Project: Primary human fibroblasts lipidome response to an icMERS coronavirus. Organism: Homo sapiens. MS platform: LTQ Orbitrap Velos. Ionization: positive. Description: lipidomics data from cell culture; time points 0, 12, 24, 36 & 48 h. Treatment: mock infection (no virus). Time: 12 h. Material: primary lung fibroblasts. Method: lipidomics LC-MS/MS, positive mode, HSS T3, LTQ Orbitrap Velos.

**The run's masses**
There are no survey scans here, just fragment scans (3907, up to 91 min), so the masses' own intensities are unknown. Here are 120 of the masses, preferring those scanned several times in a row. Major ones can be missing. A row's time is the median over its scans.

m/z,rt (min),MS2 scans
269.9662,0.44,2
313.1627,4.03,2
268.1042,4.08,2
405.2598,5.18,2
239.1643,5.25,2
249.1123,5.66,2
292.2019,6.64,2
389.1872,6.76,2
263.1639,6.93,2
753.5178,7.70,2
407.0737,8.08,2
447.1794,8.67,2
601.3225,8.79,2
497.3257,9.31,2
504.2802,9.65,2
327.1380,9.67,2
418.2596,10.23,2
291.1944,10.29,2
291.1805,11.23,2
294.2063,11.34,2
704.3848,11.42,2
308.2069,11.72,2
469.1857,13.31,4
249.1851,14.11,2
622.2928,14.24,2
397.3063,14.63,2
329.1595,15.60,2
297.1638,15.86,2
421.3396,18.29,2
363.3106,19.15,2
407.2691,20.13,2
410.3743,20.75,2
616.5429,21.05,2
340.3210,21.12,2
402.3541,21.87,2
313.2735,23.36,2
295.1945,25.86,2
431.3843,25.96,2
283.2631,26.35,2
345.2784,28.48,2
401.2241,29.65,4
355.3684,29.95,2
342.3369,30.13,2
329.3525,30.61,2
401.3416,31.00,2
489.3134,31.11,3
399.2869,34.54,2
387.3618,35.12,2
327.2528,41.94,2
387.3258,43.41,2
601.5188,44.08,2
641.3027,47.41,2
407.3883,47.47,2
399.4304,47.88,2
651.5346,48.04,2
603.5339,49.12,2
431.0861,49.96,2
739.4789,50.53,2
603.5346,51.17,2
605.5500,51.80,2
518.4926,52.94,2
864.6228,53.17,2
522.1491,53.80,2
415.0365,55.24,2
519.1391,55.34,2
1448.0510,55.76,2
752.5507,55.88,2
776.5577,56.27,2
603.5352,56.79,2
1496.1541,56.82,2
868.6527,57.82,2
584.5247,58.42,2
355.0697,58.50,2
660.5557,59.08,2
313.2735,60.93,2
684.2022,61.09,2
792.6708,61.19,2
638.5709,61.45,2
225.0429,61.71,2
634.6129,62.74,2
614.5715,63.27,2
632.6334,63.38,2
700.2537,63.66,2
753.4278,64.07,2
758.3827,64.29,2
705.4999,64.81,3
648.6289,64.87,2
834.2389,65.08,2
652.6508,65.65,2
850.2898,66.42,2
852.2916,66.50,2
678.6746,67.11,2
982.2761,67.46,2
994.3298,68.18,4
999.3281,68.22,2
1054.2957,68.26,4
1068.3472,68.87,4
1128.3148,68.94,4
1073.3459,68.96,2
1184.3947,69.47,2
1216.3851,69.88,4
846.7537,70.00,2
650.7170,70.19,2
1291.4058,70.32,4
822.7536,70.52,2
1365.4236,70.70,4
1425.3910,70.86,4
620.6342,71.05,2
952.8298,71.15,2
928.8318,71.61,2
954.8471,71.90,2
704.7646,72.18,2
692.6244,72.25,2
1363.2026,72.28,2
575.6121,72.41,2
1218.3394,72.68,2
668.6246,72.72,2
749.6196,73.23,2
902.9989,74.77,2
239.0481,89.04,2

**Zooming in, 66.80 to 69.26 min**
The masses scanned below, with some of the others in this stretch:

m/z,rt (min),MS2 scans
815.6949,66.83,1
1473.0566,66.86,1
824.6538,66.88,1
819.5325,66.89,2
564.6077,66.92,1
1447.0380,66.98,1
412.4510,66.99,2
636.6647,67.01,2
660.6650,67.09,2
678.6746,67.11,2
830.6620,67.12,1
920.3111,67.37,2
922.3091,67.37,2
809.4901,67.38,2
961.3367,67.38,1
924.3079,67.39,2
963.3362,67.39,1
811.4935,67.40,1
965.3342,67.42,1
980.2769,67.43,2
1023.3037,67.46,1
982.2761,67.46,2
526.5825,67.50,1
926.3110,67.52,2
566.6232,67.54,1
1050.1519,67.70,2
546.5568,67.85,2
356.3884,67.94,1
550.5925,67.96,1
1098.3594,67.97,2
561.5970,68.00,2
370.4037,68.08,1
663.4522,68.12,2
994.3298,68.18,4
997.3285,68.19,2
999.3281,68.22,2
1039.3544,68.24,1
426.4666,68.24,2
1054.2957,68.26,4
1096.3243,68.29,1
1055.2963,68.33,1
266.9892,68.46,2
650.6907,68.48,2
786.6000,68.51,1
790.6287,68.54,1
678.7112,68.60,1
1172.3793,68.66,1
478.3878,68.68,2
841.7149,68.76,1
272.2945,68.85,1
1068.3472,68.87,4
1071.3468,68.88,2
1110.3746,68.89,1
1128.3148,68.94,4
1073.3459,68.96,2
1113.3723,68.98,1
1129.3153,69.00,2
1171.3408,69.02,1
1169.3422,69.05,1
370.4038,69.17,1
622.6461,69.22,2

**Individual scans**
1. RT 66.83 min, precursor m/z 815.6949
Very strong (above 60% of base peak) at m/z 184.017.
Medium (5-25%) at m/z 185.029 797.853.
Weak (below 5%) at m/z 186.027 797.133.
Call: Ion formula C47H96N2O6P+; adduct and structure open. A better scan would help confirm this.

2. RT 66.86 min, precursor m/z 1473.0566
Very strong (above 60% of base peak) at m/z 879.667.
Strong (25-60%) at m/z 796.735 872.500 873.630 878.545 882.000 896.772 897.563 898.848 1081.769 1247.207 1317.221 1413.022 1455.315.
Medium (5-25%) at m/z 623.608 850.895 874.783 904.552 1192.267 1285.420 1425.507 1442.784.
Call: Best ion formula, uncertain: C81H152NO17P2+. A better scan would help confirm this. Much of the strong signal is not assigned to this ion.

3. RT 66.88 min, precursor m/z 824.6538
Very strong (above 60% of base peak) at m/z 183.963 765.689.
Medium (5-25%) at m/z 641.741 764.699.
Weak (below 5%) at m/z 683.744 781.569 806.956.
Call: Best ion formula, uncertain: C48H91NO7P+. A better scan would help confirm this.

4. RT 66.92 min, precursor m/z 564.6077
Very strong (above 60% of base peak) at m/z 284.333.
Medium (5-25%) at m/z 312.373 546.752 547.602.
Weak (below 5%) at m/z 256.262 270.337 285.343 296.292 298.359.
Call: Ion formula C38H78NO+; adduct and structure open. A better scan would help confirm this.

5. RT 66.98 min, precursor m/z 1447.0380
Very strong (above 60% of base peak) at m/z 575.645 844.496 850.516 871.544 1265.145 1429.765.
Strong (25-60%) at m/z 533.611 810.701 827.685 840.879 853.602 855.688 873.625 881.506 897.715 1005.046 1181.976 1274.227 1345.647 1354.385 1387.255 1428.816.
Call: Best ion formula, uncertain: C79H150NO17P2+. Much of the strong signal is not assigned to this ion.

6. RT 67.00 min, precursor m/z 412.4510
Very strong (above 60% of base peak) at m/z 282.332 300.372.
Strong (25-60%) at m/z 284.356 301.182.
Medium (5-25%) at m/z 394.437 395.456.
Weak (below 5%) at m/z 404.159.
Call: Ion formula C27H58NO+; adduct and structure open. A better scan would help confirm this. Much of the strong signal is not assigned to this ion.

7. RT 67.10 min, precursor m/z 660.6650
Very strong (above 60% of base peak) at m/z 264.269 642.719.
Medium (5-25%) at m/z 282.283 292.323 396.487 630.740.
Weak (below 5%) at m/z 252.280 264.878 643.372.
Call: Cer 18:1;O2/26:0, C44H87NO3, [M+H-H2O]+; ceramide by its class-specific fragments.
Peak formulas, by exact mass: 264.269 = C18H34N+

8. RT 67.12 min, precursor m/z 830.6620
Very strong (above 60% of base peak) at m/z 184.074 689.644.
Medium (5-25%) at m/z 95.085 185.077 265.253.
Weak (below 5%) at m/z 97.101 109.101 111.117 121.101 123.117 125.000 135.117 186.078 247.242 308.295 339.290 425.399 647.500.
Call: Ion formula C47H93NO8P+; adduct and structure open. Class: Glycerophospholipids.
Peak formulas, by exact mass: 95.085 = C7H11+; 109.101 = C8H13+; 184.074 = C5H15NO4P+; 265.253 = C18H33O+; 308.295 = C20H38NO+; 689.644 = C45H85O4+

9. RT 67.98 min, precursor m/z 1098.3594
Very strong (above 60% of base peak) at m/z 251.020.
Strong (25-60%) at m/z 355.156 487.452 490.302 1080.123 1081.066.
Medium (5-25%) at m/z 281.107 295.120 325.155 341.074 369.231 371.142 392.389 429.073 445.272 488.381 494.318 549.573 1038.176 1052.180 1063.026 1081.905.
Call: Likely siloxane background ion. A better scan would help confirm this.

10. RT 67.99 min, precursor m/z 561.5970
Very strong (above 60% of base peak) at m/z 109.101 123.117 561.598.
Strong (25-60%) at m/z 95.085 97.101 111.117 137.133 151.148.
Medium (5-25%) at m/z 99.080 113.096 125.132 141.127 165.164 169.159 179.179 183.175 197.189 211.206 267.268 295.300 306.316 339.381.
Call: Best ion formula, uncertain: C39H77O+.
Peak formulas, by exact mass: 95.085 = C7H11+; 97.101 = C7H13+; 99.080 = C6H11O+; 109.101 = C8H13+; 111.117 = C8H15+; 113.096 = C7H13O+; 123.117 = C9H15+; 125.132 = C9H17+; 137.133 = C10H17+; 141.127 = C9H17O+; 151.148 = C11H19+; 165.164 = C12H21+; 169.159 = C11H21O+; 179.179 = C13H23+; 183.175 = C12H23O+; 211.206 = C14H27O+; 267.268 = C18H35O+; 295.300 = C20H39O+; 561.598 = C39H77O+ precursor
Chance of each structure for C39H76O [M+H]+: nonatriacont-30-en-2-one, CCCCCCCCC=CCCCCCCCCCCCCCCCCCCCCCCCCCCCC(C)=O, p=0.35; not listed, p=0.65

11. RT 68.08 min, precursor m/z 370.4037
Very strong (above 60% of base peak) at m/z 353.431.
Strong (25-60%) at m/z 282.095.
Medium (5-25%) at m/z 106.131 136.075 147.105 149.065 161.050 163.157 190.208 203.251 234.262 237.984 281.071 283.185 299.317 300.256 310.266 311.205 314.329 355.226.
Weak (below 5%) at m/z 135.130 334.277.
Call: Best ion formula, uncertain: C24H52NO+. A better scan would help confirm this. Much of the strong signal is not assigned to this ion.

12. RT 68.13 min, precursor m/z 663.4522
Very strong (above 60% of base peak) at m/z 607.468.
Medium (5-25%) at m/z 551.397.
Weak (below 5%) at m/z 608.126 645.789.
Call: Ion formula C42H64O4P+; adduct and structure open. A better scan would help confirm this.

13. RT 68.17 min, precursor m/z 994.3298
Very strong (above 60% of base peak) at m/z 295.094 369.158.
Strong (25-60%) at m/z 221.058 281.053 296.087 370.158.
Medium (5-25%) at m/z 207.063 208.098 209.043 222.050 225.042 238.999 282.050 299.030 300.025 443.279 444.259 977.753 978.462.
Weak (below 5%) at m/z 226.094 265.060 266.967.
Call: Likely siloxane background ion. A better scan would help confirm this.

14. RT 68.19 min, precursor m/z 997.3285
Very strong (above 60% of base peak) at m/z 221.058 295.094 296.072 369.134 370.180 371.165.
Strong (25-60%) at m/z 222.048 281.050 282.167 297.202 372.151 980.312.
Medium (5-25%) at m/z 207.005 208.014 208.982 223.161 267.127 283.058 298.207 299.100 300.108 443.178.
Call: Likely siloxane background ion. A better scan would help confirm this.

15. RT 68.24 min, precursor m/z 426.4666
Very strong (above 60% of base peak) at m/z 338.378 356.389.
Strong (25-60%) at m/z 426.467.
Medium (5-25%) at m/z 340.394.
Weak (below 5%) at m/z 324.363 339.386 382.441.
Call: Ion formula C28H60NO+; adduct and structure open.
Peak formulas, by exact mass: 338.378 = C23H48N+ (C5H12O lost); 340.394 = C23H50N+ (C5H10O lost); 356.389 = C23H50NO+ (C5H10 lost); 382.441 = C26H56N+ (C2H4O lost); 426.467 = C28H60NO+ precursor

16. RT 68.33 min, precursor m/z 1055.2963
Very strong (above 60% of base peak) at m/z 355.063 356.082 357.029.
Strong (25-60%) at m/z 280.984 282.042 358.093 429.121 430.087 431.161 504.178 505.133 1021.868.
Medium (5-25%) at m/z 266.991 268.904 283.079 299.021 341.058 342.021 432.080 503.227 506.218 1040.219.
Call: Likely siloxane background ion. A better scan would help confirm this.

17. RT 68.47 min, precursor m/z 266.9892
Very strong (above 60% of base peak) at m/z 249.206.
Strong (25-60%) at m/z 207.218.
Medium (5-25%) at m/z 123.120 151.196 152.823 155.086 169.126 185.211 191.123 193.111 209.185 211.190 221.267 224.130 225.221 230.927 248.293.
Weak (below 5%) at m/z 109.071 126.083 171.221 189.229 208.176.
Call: Likely inorganic or metal-containing ion. A better scan would help confirm this.

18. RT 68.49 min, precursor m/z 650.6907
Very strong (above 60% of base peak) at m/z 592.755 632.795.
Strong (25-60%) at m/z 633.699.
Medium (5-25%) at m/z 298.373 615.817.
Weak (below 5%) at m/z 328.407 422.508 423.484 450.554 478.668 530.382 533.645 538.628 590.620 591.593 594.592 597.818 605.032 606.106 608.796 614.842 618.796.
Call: Likely inorganic or metal-containing ion.

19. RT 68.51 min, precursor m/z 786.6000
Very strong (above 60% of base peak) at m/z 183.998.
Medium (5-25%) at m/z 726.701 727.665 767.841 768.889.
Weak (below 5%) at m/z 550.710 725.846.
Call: Best ion formula, uncertain: C44H85NO8P+. Much of the strong signal is not assigned to this ion.

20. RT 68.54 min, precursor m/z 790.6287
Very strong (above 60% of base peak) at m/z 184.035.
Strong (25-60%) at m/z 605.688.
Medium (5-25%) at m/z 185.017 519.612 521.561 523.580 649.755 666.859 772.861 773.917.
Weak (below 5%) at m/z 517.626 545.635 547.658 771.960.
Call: Best ion formula, uncertain: C44H89NO8P+.

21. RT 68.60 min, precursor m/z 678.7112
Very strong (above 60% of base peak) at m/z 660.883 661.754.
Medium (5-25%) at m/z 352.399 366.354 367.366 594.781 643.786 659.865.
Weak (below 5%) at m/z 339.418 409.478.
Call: Likely inorganic or metal-containing ion. A better scan would help confirm this.

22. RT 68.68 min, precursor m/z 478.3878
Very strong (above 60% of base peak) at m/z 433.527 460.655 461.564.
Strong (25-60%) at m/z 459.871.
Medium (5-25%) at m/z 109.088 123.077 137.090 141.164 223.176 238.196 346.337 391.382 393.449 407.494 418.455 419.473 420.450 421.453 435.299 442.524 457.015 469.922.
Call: Best ion formula, uncertain: C29H52NO4+. A better scan would help confirm this.

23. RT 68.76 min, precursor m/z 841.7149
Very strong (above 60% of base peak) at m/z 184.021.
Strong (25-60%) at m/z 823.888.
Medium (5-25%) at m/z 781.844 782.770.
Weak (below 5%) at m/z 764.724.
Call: Ion formula C49H98N2O6P+; adduct and structure open. A better scan would help confirm this. Much of the strong signal is not assigned to this ion.

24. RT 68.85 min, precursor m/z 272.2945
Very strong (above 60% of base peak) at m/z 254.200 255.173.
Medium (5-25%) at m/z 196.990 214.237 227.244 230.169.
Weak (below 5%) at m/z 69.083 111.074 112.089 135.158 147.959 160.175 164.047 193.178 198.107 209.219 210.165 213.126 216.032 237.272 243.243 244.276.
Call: Best ion formula, uncertain: C17H38NO+. A better scan would help confirm this. Much of the strong signal is not assigned to this ion.

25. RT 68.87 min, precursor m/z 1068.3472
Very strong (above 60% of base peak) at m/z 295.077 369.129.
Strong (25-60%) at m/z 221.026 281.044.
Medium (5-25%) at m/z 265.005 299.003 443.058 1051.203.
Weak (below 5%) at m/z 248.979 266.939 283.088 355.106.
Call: Likely siloxane background ion. A better scan would help confirm this.

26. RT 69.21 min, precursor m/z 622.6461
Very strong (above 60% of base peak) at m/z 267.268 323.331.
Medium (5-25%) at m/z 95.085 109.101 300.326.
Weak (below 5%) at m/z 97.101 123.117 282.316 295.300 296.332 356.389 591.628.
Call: Best ion formula, uncertain: C41H84NO2+.
Peak formulas, by exact mass: 95.085 = C7H11+; 109.101 = C8H13+; 267.268 = C18H35O+; 295.300 = C20H39O+; 300.326 = C19H42NO+; 323.331 = C22H43O+; 356.389 = C23H50NO+

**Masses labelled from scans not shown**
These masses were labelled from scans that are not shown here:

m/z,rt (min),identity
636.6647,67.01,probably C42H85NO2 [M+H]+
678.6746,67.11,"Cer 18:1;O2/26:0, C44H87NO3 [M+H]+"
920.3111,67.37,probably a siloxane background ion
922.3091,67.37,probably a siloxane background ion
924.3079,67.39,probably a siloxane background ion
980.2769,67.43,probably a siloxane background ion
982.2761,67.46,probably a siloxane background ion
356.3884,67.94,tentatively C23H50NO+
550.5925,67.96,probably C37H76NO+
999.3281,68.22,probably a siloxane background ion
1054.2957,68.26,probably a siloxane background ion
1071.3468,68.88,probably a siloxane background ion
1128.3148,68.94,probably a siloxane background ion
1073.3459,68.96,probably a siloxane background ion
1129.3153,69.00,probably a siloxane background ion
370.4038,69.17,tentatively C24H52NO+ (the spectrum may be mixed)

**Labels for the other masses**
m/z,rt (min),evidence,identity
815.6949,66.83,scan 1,probably C47H96N2O6P+
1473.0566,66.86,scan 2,tentatively C81H152NO17P2+ (the spectrum may be mixed)
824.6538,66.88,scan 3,tentatively C48H91NO7P+
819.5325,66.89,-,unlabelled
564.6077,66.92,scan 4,probably C38H78NO+
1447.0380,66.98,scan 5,tentatively C79H150NO17P2+ (the spectrum may be mixed)
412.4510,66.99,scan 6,probably C27H58NO+ (the spectrum may be mixed)
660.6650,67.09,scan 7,"Cer 18:1;O2/26:0, C44H87NO3 [M+H-H2O]+"
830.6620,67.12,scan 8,C47H93NO8P+
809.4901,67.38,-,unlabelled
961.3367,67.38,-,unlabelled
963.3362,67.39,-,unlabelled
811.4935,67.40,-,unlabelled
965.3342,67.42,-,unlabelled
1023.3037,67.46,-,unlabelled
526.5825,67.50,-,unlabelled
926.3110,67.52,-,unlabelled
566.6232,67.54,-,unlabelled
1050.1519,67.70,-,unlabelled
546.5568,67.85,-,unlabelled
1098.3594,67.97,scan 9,probably a siloxane background ion
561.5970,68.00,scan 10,tentatively C39H77O+
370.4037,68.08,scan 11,tentatively C24H52NO+ (the spectrum may be mixed)
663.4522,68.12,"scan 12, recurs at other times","probably C42H64O4P+ (perhaps background, or a peak's tail)"
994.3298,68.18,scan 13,probably a siloxane background ion
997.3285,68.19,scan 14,probably a siloxane background ion
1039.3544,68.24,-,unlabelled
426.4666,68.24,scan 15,C28H60NO+
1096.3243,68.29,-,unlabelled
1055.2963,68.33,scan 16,probably a siloxane background ion
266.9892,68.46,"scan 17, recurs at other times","probably an inorganic or metal-containing ion (perhaps background, or a peak's tail)"
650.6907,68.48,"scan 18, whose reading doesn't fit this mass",unlabelled
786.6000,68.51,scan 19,tentatively C44H85NO8P+ (the spectrum may be mixed)
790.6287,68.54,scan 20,tentatively C44H89NO8P+
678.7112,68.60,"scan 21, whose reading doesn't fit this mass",unlabelled
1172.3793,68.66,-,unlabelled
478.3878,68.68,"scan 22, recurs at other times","tentatively C29H52NO4+ (perhaps background, or a peak's tail)"
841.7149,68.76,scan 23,probably C49H98N2O6P+ (the spectrum may be mixed)
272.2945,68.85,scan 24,tentatively C17H38NO+ (the spectrum may be mixed)
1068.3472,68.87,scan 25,probably a siloxane background ion
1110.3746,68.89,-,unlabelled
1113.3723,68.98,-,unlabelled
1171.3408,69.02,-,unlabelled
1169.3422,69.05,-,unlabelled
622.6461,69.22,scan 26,tentatively C41H84NO2+